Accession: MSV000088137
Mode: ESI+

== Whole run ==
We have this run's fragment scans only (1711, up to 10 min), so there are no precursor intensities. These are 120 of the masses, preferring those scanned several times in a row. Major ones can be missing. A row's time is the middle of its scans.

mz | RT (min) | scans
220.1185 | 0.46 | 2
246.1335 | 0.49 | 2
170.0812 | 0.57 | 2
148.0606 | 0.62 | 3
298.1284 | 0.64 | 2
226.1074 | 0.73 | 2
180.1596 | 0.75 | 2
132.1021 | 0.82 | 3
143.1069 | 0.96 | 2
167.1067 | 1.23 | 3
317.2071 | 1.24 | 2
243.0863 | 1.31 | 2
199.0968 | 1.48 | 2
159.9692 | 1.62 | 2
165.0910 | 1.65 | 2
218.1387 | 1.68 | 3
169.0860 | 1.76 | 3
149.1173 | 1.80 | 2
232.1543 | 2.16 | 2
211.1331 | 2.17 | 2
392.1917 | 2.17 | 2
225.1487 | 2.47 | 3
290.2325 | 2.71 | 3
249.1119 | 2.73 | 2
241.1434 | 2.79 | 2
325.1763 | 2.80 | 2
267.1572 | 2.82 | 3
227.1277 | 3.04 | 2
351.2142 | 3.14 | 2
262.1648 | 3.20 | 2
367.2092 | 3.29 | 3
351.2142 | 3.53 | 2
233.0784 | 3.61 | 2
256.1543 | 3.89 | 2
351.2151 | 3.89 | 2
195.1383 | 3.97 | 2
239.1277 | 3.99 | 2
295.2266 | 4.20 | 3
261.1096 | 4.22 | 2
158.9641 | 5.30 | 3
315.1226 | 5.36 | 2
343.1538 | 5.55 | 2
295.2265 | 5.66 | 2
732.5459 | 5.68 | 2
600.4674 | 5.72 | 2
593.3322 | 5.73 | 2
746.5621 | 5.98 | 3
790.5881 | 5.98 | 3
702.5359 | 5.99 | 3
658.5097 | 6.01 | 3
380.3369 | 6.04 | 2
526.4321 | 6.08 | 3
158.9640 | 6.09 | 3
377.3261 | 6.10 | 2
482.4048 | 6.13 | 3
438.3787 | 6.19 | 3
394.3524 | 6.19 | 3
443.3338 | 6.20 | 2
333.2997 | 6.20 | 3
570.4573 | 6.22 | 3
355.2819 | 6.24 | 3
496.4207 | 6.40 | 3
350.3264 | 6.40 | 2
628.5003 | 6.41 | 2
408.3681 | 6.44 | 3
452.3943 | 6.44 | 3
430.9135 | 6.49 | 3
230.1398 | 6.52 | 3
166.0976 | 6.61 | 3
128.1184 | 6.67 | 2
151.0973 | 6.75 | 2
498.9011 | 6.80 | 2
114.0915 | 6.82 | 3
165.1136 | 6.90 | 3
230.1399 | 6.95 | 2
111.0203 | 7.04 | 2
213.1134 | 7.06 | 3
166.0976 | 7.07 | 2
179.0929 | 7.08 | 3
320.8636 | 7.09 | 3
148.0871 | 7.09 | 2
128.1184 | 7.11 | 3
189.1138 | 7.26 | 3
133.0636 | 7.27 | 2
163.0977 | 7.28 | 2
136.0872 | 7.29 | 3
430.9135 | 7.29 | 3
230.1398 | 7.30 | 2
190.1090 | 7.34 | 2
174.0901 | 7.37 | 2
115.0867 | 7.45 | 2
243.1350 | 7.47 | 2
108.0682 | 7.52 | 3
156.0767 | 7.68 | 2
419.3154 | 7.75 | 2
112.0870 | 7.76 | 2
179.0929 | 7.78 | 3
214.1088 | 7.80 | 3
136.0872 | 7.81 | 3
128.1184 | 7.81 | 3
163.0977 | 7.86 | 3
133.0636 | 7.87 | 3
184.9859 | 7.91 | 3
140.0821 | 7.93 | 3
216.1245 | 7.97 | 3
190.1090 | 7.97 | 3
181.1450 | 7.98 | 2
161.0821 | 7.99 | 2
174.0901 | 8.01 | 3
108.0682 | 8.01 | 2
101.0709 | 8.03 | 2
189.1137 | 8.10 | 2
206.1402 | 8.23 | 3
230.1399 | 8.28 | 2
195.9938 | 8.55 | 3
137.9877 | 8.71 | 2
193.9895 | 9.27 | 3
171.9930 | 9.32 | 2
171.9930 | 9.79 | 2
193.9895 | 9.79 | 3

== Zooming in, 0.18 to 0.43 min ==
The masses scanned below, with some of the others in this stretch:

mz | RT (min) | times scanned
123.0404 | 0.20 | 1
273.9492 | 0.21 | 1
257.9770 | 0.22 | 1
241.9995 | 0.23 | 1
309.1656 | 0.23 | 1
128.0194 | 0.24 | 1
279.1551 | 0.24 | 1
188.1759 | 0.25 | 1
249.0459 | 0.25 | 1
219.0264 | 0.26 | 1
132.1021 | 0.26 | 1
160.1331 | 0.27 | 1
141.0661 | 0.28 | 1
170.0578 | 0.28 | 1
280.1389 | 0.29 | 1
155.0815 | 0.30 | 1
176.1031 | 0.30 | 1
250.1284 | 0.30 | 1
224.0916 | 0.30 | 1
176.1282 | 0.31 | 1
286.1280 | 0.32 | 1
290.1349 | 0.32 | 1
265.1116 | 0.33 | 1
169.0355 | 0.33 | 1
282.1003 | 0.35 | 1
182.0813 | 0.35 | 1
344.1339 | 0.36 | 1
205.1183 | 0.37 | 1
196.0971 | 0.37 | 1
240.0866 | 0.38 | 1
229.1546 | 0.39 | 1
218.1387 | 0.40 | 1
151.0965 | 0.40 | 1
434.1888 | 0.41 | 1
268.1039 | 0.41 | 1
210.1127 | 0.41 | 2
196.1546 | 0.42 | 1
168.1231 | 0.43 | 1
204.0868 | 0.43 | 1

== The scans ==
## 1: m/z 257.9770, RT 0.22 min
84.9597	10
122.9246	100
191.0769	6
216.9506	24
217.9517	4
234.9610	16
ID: Reads as inorganic or metal-containing ion. (p = 0.80)

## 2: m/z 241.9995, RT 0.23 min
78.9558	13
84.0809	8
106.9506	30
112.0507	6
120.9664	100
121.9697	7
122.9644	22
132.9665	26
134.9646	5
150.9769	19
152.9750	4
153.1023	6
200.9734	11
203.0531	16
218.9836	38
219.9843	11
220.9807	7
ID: Reads as inorganic or metal-containing ion. (p = 0.80)

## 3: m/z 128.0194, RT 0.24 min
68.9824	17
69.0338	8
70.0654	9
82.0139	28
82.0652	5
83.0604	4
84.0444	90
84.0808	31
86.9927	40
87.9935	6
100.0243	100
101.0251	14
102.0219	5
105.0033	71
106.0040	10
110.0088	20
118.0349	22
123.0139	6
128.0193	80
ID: Reads as magnesium adduct ion (MgC3H6NO3+). (p = 0.79)

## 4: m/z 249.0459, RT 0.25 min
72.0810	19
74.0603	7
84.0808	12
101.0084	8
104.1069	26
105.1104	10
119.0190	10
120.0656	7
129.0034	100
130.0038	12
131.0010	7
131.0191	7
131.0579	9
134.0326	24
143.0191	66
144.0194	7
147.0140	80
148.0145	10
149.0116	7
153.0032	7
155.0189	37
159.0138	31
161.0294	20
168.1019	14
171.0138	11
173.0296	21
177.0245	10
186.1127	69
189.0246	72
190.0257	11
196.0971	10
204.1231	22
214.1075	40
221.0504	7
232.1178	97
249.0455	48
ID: Losses from the precursor: C2H4O2 to 189.0246.

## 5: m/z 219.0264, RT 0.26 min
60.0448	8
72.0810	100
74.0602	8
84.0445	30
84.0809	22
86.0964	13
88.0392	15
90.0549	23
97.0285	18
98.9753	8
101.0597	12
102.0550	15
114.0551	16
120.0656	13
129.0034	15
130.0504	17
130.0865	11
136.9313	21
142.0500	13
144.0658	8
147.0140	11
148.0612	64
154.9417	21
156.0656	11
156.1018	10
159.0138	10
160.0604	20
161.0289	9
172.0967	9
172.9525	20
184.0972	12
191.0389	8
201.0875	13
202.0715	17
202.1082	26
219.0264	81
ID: Low-mass fragments fit 142.0500 C6H8NO3+, 130.0504 C5H8NO3+, 114.0551 C5H8NO2+, 102.0550 C4H8NO2+, 97.0285 C5H5O2+, 90.0549 C3H8NO2+, 88.0392 C3H6NO2+, 84.0445 C4H6NO+, 74.0602 C3H8NO+, 60.0448 C2H6NO+. Commonly read as 84.0445 (glutamate or glutamine fragment), though other structures fit.

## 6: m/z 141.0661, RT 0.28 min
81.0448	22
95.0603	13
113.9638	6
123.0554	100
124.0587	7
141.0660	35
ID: [M+H]+ of C6H8N2O2; best candidate, uncertain: imidazole propionate, O=C(O)CCc1c[nH]cn1. (p = 0.53). Likely class: Azoles.
Fragment ions:
81.0448 C4H5N2+
95.0603 C5H7N2+
123.0554 C6H7N2O+
141.0660 C6H9N2O2+ precursor
Chance of each structure for C6H8N2O2 [M+H]+:
imidazole propionate, O=C(O)CCc1c[nH]cn1: 0.53
2-(1,2-dihydropyrazin-2-yl)acetic acid, O=C(O)CC1C=NC=CN1: 0.05
not listed: 0.42

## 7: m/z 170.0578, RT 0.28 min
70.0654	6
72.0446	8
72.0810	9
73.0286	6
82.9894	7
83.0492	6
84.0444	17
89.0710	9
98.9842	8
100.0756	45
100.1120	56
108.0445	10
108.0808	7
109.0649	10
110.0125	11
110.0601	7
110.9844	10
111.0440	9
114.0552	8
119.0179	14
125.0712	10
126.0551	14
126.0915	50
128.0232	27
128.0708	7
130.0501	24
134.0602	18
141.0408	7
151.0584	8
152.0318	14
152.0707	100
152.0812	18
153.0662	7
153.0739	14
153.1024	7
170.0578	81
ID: Best ion formula, uncertain: C6H13KNO2+. This ion alone may not settle the call.

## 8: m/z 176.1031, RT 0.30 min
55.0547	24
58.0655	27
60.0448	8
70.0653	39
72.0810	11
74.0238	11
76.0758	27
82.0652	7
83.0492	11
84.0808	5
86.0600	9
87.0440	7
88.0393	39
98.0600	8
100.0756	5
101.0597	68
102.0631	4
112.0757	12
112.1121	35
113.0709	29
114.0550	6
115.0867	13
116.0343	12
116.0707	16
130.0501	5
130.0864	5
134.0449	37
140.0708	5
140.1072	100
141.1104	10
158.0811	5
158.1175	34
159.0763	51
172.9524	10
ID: C6H14N3O3+; most likely C6H13N3O3 as [M+H]+. No structure assigned. (p = 0.80).
Fragment ions:
55.0547 C4H7+
58.0655 C3H8N+
60.0448 C2H6NO+
70.0653 C4H8N+
72.0810 C4H10N+
74.0238 C2H4NO2+
76.0758 C3H10NO+
82.0652 C5H8N+
83.0492 C5H7O+
84.0808 C5H10N+
86.0600 C4H8NO+
87.0440 C4H7O2+
88.0393 C3H6NO2+
98.0600 C5H8NO+
100.0756 C5H10NO+
101.0597 C5H9O2+
113.0709 C5H9N2O+
114.0550 C5H8NO2+
115.0867 C5H11N2O+
116.0343 C4H6NO3+
116.0707 C5H10NO2+
130.0501 C5H8NO3+
159.0763 C6H11N2O3+
Chance of each structure for C6H13N3O3 [M+H]+:
Citrulline, NC(=O)NCCCC(N)C(=O)O: 0.42
not listed: 0.58

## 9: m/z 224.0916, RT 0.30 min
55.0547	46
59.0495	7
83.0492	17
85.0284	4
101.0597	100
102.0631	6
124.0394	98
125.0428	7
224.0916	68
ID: C11H14NO4+; most likely C11H14NO4 as [M]+. No structure assigned. (p = 0.78).
Fragment ions:
55.0547 C4H7+
59.0495 C3H7O+
83.0492 C5H7O+
85.0284 C4H5O2+
101.0597 C5H9O2+
124.0394 C6H6NO2+
224.0916 C11H14NO4+ precursor
Chance of each structure for C11H14NO4 [M]+:
O=C(O)CCCC[n+]1cccc(C(=O)O)c1 (in silico): 0.16
not listed: 0.84

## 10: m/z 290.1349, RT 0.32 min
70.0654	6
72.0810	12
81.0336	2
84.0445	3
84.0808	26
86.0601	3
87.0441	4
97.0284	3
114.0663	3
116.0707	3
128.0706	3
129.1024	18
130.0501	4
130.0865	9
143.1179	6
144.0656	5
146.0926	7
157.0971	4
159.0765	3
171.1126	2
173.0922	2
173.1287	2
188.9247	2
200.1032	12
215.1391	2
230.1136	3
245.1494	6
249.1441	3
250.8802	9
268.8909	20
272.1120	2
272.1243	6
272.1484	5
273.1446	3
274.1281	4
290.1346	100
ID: C11H20N3O6+; most likely C11H19N3O6 as [M+H]+. No structure assigned. (p = 0.73).
Fragment ions:
70.0654 C4H8N+
72.0810 C4H10N+
81.0336 C5H5O+
84.0445 C4H6NO+
84.0808 C5H10N+
86.0601 C4H8NO+
87.0441 C4H7O2+
97.0284 C5H5O2+
114.0663 C4H8N3O+
116.0707 C5H10NO2+
128.0706 C6H10NO2+
129.1024 C6H13N2O+
130.0501 C5H8NO3+
130.0865 C6H12NO2+
143.1179 C7H15N2O+
144.0656 C6H10NO3+
146.0926 C5H12N3O2+
157.0971 C7H13N2O2+
159.0765 C6H11N2O3+
171.1126 C8H15N2O2+
173.0922 C7H13N2O3+
173.1287 C8H17N2O2+
200.1032 C8H14N3O3+
215.1391 C10H19N2O3+
230.1136 C9H16N3O4+
272.1243 C11H18N3O5+
290.1346 C11H20N3O6+ precursor

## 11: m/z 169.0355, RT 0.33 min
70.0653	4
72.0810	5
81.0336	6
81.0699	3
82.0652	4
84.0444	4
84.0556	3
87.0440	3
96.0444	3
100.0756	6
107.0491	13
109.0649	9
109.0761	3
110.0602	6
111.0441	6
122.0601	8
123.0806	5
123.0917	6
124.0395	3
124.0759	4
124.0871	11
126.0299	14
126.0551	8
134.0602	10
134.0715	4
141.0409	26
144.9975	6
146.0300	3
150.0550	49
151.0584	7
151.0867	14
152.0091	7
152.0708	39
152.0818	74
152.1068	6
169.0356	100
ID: C5H5N4O3+; most likely C5H4N4O3 as [M+H]+. No structure assigned.

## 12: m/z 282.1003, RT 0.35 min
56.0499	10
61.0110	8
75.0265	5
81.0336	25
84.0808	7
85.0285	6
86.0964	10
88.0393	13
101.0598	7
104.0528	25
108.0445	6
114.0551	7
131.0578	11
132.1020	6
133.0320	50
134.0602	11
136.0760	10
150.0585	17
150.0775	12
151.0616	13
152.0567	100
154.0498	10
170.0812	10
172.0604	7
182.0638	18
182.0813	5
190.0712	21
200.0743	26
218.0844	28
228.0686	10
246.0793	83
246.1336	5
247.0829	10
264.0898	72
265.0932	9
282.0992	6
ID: C10H20NO6S+; most likely C10H19NO6S as [M+H]+. No structure assigned. A better scan would help confirm this. (p = 0.80).
Fragment ions:
56.0499 C3H6N+
61.0110 C2H5S+
75.0265 C3H7S+
81.0336 C5H5O+
84.0808 C5H10N+
85.0285 C4H5O2+
86.0964 C5H12N+
88.0393 C3H6NO2+
101.0598 C5H9O2+
104.0528 C4H10NS+
108.0445 C6H6NO+
114.0551 C5H8NO2+
132.1020 C6H14NO2+
133.0320 C5H9O2S+
134.0602 C8H8NO+
136.0760 C8H10NO+
150.0585 C5H12NO2S+
154.0498 C7H8NO3+
170.0812 C8H12NO3+
172.0604 C7H10NO4+
182.0638 C9H12NOS+
182.0813 C9H12NO3+
190.0712 C7H12NO5+
200.0743 C9H14NO2S+
218.0844 C9H16NO3S+
228.0686 C10H14NO3S+
246.0793 C10H16NO4S+
264.0898 C10H18NO5S+
282.0992 C10H20NO6S+ precursor

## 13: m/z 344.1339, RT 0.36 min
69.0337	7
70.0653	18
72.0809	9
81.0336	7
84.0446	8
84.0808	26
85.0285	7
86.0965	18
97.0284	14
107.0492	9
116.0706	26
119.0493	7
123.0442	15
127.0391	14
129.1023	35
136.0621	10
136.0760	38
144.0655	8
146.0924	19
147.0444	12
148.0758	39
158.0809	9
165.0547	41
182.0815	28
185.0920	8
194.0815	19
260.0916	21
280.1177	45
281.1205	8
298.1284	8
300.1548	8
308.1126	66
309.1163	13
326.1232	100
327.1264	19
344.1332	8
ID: C15H22NO8+; most likely C15H21NO8 as [M+H]+. No structure assigned. (p = 0.94).
Fragment ions:
69.0337 C4H5O+
70.0653 C4H8N+
72.0809 C4H10N+
81.0336 C5H5O+
84.0446 C4H6NO+
84.0808 C5H10N+
85.0285 C4H5O2+
86.0965 C5H12N+
97.0284 C5H5O2+
107.0492 C7H7O+
116.0706 C5H10NO2+
119.0493 C8H7O+
123.0442 C7H7O2+
127.0391 C6H7O3+
136.0760 C8H10NO+
144.0655 C6H10NO3+
147.0444 C9H7O2+
148.0758 C9H10NO+
158.0809 C7H12NO3+
165.0547 C9H9O3+
182.0815 C9H12NO3+
194.0815 C10H12NO3+
260.0916 C14H14NO4+
280.1177 C14H18NO5+
298.1284 C14H20NO6+
308.1126 C15H18NO6+
326.1232 C15H20NO7+
344.1332 C15H22NO8+ precursor
Chance of each structure for C15H21NO8 [M+H]+:
N-(1-deoxy-fructopyranos-1-yl)-tyrosine betaine, O=C(O)C(Cc1ccc(O)cc1)NCC1(O)OCC(O)C(O)C1O: 0.18
N-Fructosyl tyrosine, O=C(O)C(Cc1ccc(O)cc1)NCC1(O)OC(CO)C(O)C1O: 0.17
O=C(O)C(Cc1ccc(O)cc1)NCC(=O)C(O)C(O)C(O)CO: 0.03
not listed: 0.62

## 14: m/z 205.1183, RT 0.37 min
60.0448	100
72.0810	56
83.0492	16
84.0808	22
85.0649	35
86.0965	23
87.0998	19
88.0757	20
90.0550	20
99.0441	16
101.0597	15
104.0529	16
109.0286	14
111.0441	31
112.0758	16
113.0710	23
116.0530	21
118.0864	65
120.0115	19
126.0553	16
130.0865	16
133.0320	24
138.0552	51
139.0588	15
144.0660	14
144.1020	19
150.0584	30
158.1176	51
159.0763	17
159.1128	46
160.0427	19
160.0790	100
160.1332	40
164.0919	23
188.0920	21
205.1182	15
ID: C8H17N2O4+; most likely C8H16N2O4 as [M+H]+. No structure assigned. (p = 0.79).
Fragment ions:
60.0448 C2H6NO+
72.0810 C4H10N+
83.0492 C5H7O+
84.0808 C5H10N+
85.0649 C5H9O+
86.0965 C5H12N+
88.0757 C4H10NO+
90.0550 C3H8NO2+
99.0441 C5H7O2+
101.0597 C5H9O2+
109.0286 C6H5O2+
111.0441 C6H7O2+
112.0758 C6H10NO+
113.0710 C5H9N2O+
118.0864 C5H12NO2+
126.0553 C6H8NO2+
130.0865 C6H12NO2+
138.0552 C7H8NO2+
144.0660 C6H10NO3+
144.1020 C7H14NO2+
159.0763 C6H11N2O3+
159.1128 C7H15N2O2+
164.0919 C6H14NO4+
188.0920 C8H14NO4+
205.1182 C8H17N2O4+ precursor

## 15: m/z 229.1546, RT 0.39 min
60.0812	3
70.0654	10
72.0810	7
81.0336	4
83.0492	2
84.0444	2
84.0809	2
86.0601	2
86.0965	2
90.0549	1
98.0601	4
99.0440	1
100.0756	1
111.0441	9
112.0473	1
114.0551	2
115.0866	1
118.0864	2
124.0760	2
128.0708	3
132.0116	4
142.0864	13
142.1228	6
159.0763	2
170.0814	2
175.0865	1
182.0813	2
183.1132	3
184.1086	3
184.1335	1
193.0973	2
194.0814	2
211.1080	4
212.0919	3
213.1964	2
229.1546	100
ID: C11H21N2O3+; most likely C11H20N2O3 as [M+H]+. No structure assigned. (p = 0.78).
Fragment ions:
60.0812 C3H10N+
70.0654 C4H8N+
72.0810 C4H10N+
81.0336 C5H5O+
83.0492 C5H7O+
84.0444 C4H6NO+
84.0809 C5H10N+
86.0601 C4H8NO+
86.0965 C5H12N+
90.0549 C3H8NO2+
98.0601 C5H8NO+
99.0440 C5H7O2+
100.0756 C5H10NO+
111.0441 C6H7O2+
114.0551 C5H8NO2+
115.0866 C5H11N2O+
118.0864 C5H12NO2+
124.0760 C7H10NO+
128.0708 C6H10NO2+
142.0864 C7H12NO2+
142.1228 C8H16NO+
159.0763 C6H11N2O3+
170.0814 C8H12NO3+
183.1132 C9H15N2O2+
184.1335 C10H18NO2+
229.1546 C11H21N2O3+ precursor

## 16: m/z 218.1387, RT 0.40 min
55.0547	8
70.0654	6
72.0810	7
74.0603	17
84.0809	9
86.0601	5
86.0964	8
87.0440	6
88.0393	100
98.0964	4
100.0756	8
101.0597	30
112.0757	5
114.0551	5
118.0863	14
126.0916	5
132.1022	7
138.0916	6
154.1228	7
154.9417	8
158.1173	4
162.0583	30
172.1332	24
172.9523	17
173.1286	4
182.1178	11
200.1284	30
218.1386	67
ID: Ion formula C10H20NO4+; adduct and structure open. A better scan would help confirm this. (p = 0.98).
Fragment ions:
55.0547 C4H7+
70.0654 C4H8N+
72.0810 C4H10N+
74.0603 C3H8NO+
84.0809 C5H10N+
86.0601 C4H8NO+
86.0964 C5H12N+
87.0440 C4H7O2+
88.0393 C3H6NO2+
98.0964 C6H12N+
100.0756 C5H10NO+
101.0597 C5H9O2+
112.0757 C6H10NO+
114.0551 C5H8NO2+
118.0863 C5H12NO2+
126.0916 C7H12NO+
132.1022 C6H14NO2+
138.0916 C8H12NO+
154.1228 C9H16NO+
158.1173 C8H16NO2+
172.1332 C9H18NO2+
182.1178 C10H16NO2+
200.1284 C10H18NO3+
218.1386 C10H20NO4+ precursor

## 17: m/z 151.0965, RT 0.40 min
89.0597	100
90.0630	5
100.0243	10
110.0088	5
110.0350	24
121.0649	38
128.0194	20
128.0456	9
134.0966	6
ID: [M+H]+ of C6H14O4; best candidate, uncertain: Triethylene glycol, OCCOCCOCCO. (p = 0.53).
Fragment ions:
89.0597 C4H9O2+
Chance of each structure for C6H14O4 [M+H]+:
Triethylene glycol, OCCOCCOCCO: 0.53
not listed: 0.47

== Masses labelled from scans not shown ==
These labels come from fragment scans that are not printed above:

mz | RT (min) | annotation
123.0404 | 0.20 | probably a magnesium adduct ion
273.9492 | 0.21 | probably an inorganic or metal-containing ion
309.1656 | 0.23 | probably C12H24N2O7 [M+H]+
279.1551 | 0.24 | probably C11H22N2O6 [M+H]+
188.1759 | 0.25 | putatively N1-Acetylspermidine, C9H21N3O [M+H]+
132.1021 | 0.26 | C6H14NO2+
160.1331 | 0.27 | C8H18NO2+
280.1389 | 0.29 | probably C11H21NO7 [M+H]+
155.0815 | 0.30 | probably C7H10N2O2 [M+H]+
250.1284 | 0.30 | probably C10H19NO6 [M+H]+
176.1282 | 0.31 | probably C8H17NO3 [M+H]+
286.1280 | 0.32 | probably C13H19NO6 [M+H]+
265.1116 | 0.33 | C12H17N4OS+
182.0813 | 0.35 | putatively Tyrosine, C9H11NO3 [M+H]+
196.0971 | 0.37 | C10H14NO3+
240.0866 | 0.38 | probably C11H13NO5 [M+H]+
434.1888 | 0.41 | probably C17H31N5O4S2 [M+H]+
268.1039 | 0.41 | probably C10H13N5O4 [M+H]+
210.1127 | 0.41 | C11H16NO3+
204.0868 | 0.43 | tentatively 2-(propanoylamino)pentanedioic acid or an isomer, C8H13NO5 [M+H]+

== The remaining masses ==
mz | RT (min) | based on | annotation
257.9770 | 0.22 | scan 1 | probably an inorganic or metal-containing ion
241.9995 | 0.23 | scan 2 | probably an inorganic or metal-containing ion
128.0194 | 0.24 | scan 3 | probably a magnesium adduct ion
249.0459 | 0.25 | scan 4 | unassigned
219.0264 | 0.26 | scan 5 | unassigned
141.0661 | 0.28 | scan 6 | tentatively imidazole propionate, C6H8N2O2 [M+H]+
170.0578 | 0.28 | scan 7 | tentatively C6H13KNO2+
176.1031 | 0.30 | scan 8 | probably C6H13N3O3 [M+H]+
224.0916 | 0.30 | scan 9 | probably C11H14NO4 [M]+
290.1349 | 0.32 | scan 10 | probably C11H19N3O6 [M+H]+
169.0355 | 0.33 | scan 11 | probably C5H4N4O3 [M+H]+
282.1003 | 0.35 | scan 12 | probably C10H19NO6S [M+H]+
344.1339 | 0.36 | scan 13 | probably C15H21NO8 [M+H]+
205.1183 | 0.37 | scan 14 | probably C8H16N2O4 [M+H]+
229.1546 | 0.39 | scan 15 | probably C11H20N2O3 [M+H]+
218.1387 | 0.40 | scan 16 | probably C10H20NO4+
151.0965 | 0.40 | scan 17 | tentatively Triethylene glycol, C6H14O4 [M+H]+, usually a lab contaminant
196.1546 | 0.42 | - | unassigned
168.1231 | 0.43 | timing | probably [M+NH4]+ of the molecule that gives 151.0965 (tentatively Triethylene glycol), usually a lab contaminant

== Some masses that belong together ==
- At 0.40 min, 2 masses probably come from one molecule, tentatively Triethylene glycol (C6H14O4), usually a lab contaminant: 151.0965 [M+H]+ and 168.1231 [M+NH4]+.